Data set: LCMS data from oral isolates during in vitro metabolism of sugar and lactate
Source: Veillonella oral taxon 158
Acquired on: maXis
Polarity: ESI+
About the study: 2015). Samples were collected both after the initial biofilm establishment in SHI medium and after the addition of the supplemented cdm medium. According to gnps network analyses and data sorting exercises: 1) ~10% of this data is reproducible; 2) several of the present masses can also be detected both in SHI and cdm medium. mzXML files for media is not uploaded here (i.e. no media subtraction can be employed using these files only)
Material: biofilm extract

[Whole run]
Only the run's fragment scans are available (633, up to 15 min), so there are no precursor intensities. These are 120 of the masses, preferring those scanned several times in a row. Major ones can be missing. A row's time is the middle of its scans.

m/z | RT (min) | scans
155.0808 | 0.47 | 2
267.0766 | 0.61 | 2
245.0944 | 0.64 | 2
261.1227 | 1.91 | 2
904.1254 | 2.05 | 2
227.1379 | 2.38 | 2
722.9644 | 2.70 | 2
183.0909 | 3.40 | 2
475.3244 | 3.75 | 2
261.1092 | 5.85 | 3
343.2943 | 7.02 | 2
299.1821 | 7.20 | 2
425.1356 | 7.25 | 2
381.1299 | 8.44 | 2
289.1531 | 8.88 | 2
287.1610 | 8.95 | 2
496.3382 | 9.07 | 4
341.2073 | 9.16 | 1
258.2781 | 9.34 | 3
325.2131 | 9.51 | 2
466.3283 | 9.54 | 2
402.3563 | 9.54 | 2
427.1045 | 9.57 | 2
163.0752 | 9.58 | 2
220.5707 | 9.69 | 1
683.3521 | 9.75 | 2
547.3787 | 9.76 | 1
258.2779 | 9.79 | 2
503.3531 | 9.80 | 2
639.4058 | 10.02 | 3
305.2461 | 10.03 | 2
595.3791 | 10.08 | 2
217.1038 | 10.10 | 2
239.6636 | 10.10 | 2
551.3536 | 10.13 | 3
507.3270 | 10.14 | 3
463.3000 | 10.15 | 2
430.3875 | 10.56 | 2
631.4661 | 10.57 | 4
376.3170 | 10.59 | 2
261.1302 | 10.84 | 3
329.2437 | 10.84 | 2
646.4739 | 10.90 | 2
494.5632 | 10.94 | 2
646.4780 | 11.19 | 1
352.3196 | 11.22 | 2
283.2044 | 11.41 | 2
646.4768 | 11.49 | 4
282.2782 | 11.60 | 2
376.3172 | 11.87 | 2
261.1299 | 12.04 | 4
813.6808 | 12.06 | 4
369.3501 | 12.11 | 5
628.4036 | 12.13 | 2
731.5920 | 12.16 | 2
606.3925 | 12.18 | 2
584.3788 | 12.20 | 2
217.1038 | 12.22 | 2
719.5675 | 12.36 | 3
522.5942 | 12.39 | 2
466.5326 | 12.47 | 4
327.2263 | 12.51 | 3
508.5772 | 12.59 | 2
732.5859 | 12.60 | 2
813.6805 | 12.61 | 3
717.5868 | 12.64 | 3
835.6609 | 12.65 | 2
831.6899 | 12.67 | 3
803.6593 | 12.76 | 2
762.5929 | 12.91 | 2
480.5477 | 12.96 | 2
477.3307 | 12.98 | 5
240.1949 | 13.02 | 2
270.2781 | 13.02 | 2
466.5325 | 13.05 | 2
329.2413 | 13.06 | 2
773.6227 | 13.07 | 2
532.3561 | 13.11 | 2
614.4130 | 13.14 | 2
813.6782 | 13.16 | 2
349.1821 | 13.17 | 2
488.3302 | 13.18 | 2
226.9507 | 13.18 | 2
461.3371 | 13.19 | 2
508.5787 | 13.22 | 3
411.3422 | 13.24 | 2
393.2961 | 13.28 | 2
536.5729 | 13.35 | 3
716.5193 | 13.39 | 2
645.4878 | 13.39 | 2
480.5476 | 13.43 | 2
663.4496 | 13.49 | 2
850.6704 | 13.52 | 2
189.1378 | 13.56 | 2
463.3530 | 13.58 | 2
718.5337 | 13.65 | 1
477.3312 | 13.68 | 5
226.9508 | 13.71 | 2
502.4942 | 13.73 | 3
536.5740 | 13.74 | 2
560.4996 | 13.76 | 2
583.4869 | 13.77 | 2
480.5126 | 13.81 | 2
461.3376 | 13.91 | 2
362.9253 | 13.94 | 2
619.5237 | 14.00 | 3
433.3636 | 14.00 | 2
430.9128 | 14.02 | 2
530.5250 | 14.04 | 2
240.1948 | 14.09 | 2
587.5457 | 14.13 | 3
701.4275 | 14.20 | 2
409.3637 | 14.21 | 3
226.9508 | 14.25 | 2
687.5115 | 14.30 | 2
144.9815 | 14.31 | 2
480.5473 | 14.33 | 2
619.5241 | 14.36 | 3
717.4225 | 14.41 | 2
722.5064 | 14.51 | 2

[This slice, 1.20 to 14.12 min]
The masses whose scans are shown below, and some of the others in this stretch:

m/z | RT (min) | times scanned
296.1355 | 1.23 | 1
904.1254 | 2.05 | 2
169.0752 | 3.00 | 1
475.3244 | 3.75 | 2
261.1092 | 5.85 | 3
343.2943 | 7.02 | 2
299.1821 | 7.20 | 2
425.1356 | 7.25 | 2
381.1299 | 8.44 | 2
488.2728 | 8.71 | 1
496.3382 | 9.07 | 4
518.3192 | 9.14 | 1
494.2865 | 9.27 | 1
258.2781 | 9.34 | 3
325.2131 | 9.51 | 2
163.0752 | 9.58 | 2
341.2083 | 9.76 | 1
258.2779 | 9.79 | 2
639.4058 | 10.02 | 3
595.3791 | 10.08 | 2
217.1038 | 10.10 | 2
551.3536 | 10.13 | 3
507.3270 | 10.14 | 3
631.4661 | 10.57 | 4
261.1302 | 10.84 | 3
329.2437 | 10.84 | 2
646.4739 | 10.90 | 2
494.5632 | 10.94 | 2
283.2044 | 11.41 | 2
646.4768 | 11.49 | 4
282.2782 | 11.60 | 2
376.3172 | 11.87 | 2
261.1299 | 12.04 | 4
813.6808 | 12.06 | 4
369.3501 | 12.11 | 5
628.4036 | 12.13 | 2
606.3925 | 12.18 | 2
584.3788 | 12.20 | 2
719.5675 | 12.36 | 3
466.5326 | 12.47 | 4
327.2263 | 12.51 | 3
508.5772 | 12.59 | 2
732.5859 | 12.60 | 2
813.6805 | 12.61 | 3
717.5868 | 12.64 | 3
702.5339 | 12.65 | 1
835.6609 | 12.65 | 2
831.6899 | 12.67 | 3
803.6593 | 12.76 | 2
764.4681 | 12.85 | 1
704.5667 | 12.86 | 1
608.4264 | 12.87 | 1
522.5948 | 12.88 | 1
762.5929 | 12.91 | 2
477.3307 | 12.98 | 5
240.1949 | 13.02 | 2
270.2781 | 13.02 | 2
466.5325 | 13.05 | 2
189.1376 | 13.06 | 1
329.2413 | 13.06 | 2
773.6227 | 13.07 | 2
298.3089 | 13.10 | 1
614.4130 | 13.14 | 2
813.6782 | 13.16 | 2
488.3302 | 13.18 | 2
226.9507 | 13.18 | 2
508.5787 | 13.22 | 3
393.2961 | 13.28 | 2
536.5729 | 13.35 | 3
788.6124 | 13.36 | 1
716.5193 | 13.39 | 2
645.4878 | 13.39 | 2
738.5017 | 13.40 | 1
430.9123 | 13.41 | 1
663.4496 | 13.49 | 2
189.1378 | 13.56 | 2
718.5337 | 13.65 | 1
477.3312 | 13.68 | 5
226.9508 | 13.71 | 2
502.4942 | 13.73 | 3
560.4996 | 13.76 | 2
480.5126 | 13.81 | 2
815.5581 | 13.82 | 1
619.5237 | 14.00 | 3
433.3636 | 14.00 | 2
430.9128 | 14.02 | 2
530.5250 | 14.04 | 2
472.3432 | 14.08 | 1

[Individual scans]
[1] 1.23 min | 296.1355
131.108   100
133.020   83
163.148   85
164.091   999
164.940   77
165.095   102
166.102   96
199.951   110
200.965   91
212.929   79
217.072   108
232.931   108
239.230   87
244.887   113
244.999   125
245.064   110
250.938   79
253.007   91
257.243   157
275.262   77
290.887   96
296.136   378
Ion C12H18N5O4+, likely [M+H]+ of C12H17N5O4; structure open. This scan alone may not settle the call. Confidence 0.76.
Fragment ions: m/z 131.108 C7H15O2+; m/z 217.072 C10H9N4O2+; m/z 296.136 precursor
Chance of each structure for C12H17N5O4 [M+H]+: 15% N6,N6-Dimethyladenosine, CN(C)c1ncnc2c1ncn2C1OC(CO)C(O)C1O; 5% n6-ethyladenosine, CCNc1ncnc2c1ncn2C1OC(CO)C(O)C1O; 3% CCn1cnc2c(ncn2C2OC(CO)C(O)C2O)c1=N; 77% not listed

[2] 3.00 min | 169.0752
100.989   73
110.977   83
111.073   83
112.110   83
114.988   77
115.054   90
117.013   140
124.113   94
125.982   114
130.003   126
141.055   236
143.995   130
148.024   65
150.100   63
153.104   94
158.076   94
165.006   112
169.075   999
Ion formula probably C11H9N2+. This scan alone may not settle the call.

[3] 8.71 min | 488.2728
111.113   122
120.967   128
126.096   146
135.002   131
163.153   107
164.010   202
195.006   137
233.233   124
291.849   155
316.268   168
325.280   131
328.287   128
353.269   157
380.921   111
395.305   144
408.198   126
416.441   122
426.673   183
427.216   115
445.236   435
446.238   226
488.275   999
Ion formula probably C22H44NNaO7P+. This scan alone may not settle the call.

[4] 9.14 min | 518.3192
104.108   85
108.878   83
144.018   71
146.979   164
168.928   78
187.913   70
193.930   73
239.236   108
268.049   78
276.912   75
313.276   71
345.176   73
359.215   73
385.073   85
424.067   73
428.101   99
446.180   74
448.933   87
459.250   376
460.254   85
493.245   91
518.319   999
Ion formula probably C24H50NNaO7P+. This scan alone may not settle the call.

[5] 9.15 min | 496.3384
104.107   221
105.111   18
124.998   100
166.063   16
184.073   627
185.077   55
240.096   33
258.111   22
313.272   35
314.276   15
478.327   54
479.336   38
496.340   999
[M+H]+ of C24H50NO7P. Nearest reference: LPC 16:0; the fit is partial. Belongs to lysophosphatidylcholine.
Fragment ions: m/z 104.107 C5H14NO+; m/z 124.998 C2H6O4P+; m/z 313.272 C19H37O3+; m/z 478.327 C24H49NO6P+ (loss of H2O); m/z 496.340 precursor

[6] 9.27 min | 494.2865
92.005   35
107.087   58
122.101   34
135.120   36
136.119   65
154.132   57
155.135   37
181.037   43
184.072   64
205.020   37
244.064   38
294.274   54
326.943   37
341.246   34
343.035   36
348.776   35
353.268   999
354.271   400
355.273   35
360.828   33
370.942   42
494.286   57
Ion formula probably C23H45NO8P+. Confidence 0.59. Likely class: Glycerophospholipids.
Fragment ions: m/z 184.072 C5H15NO4P+; m/z 353.268 C21H37O4+; m/z 494.286 precursor

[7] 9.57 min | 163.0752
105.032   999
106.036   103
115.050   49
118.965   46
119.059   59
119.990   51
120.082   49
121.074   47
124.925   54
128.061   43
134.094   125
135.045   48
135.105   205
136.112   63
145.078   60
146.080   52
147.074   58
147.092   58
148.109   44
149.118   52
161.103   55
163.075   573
Composition C10H11O2+; not identified further. This scan alone may not settle the call. Confidence 0.97.
Fragment ions: m/z 105.032 C7H5O+ (loss of C3H6O); m/z 135.045 C8H7O2+ (loss of C2H4); m/z 163.075 precursor
Chance of each structure for C10H10O2 [M+H]+: 34% Benzoylacetone, CC(=O)CC(=O)c1ccccc1; 14% Allyl benzoate, C=CCOC(=O)c1ccccc1; 52% not listed

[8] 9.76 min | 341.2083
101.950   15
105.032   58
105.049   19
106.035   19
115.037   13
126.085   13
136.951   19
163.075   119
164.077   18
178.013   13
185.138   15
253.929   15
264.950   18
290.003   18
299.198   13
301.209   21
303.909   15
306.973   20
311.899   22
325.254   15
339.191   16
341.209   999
Ion formula probably C22H29O3+. This scan alone may not settle the call.

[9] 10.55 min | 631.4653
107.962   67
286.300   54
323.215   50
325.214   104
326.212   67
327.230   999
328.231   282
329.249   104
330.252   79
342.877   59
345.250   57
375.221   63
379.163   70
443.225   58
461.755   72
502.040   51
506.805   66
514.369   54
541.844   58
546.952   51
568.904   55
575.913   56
Ion formula probably C40H64NaO4+. This scan alone may not settle the call. Confidence 0.60.
Fragment ions: m/z 323.215 C17H32NaO4+; m/z 329.249 C22H33O2+

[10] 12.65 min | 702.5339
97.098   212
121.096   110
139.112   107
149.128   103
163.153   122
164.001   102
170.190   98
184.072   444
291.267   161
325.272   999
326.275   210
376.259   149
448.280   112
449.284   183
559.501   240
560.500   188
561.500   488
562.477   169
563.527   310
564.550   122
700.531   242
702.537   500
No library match. No formula scored well. Fragments with one fitting formula: 170.190 C11H24N+, 163.153 C6H19N4O+.

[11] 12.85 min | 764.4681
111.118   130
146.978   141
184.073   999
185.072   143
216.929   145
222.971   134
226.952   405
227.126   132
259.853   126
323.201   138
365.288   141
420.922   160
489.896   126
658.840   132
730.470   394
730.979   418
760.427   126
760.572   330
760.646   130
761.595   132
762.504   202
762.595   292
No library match. No formula scored well. Losses from the precursor: H2S to 730.470. Fragments with one fitting formula: 111.118 C8H15+.

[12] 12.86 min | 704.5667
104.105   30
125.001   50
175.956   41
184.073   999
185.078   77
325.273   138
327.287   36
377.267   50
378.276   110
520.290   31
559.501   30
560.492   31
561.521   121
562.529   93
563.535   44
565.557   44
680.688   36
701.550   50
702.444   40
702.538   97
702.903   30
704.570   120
Likely the lipid PC O-31:1 (C39H78NO7P, [M+H]+). Confidence 0.75.
Fragment ions: m/z 125.001 C2H6O4P+; m/z 184.073 C5H15NO4P+; m/z 325.273 C20H37O3+; m/z 377.267 C23H37O4+; m/z 562.529 C33H73NO3P+; m/z 565.557 C37H73O3+

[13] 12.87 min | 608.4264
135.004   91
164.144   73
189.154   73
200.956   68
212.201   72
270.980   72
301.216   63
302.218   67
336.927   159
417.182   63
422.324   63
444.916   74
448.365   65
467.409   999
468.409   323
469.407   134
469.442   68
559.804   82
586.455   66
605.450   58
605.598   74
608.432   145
Ion formula probably C31H63NO8P+. Confidence 0.58.
Fragment ions: m/z 164.144 C11H18N+; m/z 212.201 C13H26NO+; m/z 301.216 C20H29O2+; m/z 467.409 C29H55O4+; m/z 608.432 precursor

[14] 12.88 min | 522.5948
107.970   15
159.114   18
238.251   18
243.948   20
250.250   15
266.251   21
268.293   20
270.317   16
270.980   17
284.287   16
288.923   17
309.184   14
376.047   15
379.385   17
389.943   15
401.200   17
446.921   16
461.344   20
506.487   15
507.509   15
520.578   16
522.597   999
Ion formula probably C36H76N+. This scan alone may not settle the call.

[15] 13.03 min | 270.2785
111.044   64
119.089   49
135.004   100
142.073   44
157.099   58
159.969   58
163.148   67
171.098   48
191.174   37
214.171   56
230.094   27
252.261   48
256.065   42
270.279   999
Ion formula probably C17H36NO+. This scan alone may not settle the call.

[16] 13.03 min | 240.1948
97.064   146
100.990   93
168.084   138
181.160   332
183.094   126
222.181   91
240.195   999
Ion formula probably C14H26NO2+. This scan alone may not settle the call. Confidence 0.72.
Fragment ions: m/z 97.064 C6H9O+; m/z 181.160 C12H21O+ (loss of C2H5NO); m/z 240.195 precursor

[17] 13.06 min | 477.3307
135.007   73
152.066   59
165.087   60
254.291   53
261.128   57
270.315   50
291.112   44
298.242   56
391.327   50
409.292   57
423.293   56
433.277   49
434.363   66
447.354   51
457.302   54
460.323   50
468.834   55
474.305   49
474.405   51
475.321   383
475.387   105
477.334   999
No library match. No formula scored well. Losses from the precursor: 3 H2O to 423.293, C3H2O3 to 391.327.

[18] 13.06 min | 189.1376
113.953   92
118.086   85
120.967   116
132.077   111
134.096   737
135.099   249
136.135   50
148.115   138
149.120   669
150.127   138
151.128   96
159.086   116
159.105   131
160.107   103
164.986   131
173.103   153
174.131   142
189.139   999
Composition C12H17N2+; not identified further. This scan alone may not settle the call. Confidence 0.96.
Fragment ions: m/z 134.096 C9H12N+ (loss of C3H5N); m/z 150.127 C10H16N+ (loss of C2HN); m/z 189.139 precursor

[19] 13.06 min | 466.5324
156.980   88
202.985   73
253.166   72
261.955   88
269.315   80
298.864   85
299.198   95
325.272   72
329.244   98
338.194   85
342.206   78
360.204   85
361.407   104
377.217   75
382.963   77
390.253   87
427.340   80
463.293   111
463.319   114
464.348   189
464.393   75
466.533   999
Ion formula probably C32H68N+. This scan alone may not settle the call.

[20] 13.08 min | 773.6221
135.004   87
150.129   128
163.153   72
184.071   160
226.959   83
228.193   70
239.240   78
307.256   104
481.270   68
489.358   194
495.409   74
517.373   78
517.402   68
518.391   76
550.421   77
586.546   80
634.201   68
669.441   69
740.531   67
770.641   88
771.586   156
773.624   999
Ion formula probably C43H86N2O7P+. Another ion of the same compound would help confirm this.

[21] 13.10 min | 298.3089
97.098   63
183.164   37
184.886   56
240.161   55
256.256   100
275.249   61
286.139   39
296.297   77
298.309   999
Ion formula probably C19H40NO+. This scan alone may not settle the call.

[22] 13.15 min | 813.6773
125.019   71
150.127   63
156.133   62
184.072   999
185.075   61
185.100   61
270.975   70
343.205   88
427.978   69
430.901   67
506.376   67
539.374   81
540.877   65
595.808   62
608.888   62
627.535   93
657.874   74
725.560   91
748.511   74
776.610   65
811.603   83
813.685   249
Ion C47H94N2O6P+, likely [M+H]+ of C47H93N2O6P; structure open. This scan alone may not settle the call. Confidence 0.76.
Fragment ions: m/z 150.127 C10H16N+; m/z 184.072 C5H15NO4P+; m/z 813.685 precursor

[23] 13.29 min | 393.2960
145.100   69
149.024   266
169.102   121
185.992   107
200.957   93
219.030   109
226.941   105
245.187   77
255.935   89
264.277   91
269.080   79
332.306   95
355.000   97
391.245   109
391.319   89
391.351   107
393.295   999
Ion formula probably C22H42NaO4+. This scan alone may not settle the call.

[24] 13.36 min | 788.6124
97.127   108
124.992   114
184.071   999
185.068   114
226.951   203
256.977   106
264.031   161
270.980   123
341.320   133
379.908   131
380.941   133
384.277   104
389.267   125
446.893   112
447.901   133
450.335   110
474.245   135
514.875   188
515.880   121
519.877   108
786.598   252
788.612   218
Ion formula probably C44H87NO8P+. This scan alone may not settle the call.

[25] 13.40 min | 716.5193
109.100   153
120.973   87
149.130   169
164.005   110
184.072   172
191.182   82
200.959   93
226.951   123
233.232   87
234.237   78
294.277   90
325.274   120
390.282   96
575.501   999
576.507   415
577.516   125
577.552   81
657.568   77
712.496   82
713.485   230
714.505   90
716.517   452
Ion formula probably C39H75NO8P+. Confidence 0.80. Likely class: Glycerophospholipids.
Fragment ions: m/z 109.100 C8H13+; m/z 184.072 C5H15NO4P+; m/z 294.277 C19H36NO+; m/z 325.274 C20H37O3+; m/z 575.501 C37H67O4+; m/z 716.517 precursor

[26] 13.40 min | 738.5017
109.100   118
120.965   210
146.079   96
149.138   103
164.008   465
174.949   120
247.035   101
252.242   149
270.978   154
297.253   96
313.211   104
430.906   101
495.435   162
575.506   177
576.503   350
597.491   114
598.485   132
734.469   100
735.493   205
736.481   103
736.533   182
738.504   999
Tentatively the lipid PE 34:2 (C39H74NO8P, [M+Na]+). This scan alone may not settle the call. Confidence 0.67.
Fragment ions: m/z 146.079 C6H12NO3+; m/z 164.008 C2H8NNaO4P+; m/z 738.504 precursor

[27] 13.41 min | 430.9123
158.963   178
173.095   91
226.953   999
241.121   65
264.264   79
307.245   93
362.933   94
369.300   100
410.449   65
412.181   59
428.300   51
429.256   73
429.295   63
Reads as salt cluster ion. Confidence 0.80.

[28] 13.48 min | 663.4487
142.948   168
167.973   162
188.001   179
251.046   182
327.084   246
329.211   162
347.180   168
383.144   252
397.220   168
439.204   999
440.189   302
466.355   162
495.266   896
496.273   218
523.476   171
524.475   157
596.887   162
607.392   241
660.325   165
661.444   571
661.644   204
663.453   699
Ion formula probably C42H64O4P+. This scan alone may not settle the call.

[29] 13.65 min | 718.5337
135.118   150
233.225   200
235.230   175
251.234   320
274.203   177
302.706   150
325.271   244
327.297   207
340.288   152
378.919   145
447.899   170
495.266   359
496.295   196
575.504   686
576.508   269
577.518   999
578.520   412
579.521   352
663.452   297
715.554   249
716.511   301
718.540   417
Tentatively the lipid PE 34:1 (C39H76NO8P, [M+H]+). This scan alone may not settle the call. Confidence 0.55.
Fragment ions: m/z 135.118 C10H15+; m/z 233.225 C17H29+; m/z 251.234 C17H31O+; m/z 274.203 C14H28NO4+; m/z 325.271 C20H37O3+; m/z 575.504 C37H67O4+; m/z 577.518 C37H69O4+; m/z 718.540 precursor

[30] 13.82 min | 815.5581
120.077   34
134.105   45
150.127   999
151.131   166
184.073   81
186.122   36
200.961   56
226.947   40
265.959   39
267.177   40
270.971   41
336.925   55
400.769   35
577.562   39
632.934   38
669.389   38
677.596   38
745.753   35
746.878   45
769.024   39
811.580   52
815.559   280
Ion formula probably C46H81NaO8P+. Another ion of the same compound would help confirm this. Some main peaks are unassigned, so the spectrum may be mixed.

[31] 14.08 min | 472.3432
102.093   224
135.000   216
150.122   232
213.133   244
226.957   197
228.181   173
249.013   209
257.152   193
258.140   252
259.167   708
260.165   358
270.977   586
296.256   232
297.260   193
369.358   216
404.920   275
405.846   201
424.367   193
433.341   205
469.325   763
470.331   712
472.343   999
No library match. No formula scored well. Fragments with one fitting formula: 150.122 C5H16N3O2+, 102.093 C5H12NO+.

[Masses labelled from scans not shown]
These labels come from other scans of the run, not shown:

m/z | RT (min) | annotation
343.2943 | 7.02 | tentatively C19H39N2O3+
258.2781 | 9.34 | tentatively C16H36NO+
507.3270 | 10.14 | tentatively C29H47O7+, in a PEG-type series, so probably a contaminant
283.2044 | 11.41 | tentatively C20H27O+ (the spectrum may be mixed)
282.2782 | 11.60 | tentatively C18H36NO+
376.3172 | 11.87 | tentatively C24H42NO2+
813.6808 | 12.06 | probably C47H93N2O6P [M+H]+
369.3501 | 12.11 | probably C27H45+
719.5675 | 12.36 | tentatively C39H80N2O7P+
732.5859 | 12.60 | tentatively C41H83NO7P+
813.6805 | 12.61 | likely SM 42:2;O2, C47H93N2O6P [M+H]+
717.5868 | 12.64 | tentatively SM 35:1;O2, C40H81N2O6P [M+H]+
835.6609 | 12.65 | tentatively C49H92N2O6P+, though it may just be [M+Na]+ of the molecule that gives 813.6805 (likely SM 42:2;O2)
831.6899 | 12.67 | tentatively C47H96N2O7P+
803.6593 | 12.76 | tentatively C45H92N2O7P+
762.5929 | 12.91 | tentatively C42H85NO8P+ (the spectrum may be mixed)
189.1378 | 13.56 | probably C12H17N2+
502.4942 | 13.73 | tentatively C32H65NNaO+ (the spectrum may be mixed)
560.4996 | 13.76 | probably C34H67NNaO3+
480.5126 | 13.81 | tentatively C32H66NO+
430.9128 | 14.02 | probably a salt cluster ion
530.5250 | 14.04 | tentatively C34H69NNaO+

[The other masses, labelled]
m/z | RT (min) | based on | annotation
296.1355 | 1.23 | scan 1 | probably C12H17N5O4 [M+H]+
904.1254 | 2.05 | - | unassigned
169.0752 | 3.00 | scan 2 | tentatively C11H9N2+
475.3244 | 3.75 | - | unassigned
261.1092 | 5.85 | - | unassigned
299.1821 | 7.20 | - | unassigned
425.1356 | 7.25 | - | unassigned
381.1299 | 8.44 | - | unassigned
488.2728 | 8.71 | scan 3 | tentatively C22H44NNaO7P+
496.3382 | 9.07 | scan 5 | tentatively LPC 16:0 or an isomer, C24H50NO7P [M+H]+
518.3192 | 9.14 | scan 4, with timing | probably [M+Na]+ of the molecule that gives 496.3382 (tentatively LPC 16:0 or an isomer)
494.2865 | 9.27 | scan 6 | tentatively C23H45NO8P+
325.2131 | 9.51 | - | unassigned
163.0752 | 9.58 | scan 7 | probably C10H11O2+
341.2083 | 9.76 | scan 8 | tentatively C22H29O3+
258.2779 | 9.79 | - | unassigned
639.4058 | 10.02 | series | likely a PEG-type polymer or detergent, one of a series 44.026 Da apart in neutral mass
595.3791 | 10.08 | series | likely a PEG-type polymer or detergent, one of a series 44.026 Da apart in neutral mass
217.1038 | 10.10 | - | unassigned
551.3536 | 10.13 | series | likely a PEG-type polymer or detergent, one of a series 44.026 Da apart in neutral mass
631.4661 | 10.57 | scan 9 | tentatively C40H64NaO4+
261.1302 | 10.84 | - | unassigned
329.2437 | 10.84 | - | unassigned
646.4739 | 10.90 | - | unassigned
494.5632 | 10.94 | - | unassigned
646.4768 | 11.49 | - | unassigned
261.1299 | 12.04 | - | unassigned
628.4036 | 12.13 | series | likely a PEG-type polymer or detergent, one of a series 44.026 Da apart in neutral mass
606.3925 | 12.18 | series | likely a PEG-type polymer or detergent, one of a series 44.026 Da apart in neutral mass
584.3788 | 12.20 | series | likely a PEG-type polymer or detergent, one of a series 44.026 Da apart in neutral mass
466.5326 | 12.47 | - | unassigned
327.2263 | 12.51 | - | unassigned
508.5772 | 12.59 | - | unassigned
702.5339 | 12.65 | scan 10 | unassigned
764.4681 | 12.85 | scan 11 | unassigned
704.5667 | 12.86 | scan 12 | likely PC O-31:1, C39H78NO7P [M+H]+
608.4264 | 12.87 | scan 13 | tentatively C31H63NO8P+
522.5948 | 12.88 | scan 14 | tentatively C36H76N+
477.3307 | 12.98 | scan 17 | unassigned
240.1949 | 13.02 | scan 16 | tentatively C14H26NO2+
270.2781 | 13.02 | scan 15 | tentatively C17H36NO+
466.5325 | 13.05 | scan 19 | tentatively C32H68N+
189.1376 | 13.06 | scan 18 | probably C12H17N2+
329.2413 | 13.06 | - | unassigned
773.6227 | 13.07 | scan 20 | tentatively C43H86N2O7P+
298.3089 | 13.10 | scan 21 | tentatively C19H40NO+
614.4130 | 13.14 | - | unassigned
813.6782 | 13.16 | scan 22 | probably C47H93N2O6P [M+H]+
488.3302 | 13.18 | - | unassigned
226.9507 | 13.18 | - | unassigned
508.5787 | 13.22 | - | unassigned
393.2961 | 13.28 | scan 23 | tentatively C22H42NaO4+
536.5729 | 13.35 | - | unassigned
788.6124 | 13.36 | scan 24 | tentatively C44H87NO8P+
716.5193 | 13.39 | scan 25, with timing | probably [M+H]+ of the molecule that gives 738.5017 (tentatively PE 34:2)
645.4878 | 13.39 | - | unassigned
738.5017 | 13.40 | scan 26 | tentatively PE 34:2, C39H74NO8P [M+Na]+
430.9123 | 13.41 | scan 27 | probably a salt cluster ion
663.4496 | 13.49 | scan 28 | tentatively C42H64O4P+
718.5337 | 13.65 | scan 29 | tentatively PE 34:1, C39H76NO8P [M+H]+
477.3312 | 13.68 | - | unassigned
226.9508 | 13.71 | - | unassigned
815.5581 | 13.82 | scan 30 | tentatively C46H81NaO8P+ (the spectrum may be mixed)
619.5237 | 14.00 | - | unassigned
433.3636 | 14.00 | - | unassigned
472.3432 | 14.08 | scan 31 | unassigned

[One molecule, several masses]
- At 9.07 min, 2 masses probably come from one molecule, tentatively LPC 16:0 or an isomer (C24H50NO7P): 496.3382 [M+H]+ and 518.3192 [M+Na]+.
- At 13.40 min, 2 masses probably come from one molecule, tentatively PE 34:2 (C39H74NO8P): 738.5017 [M+Na]+ and 716.5193 [M+H]+.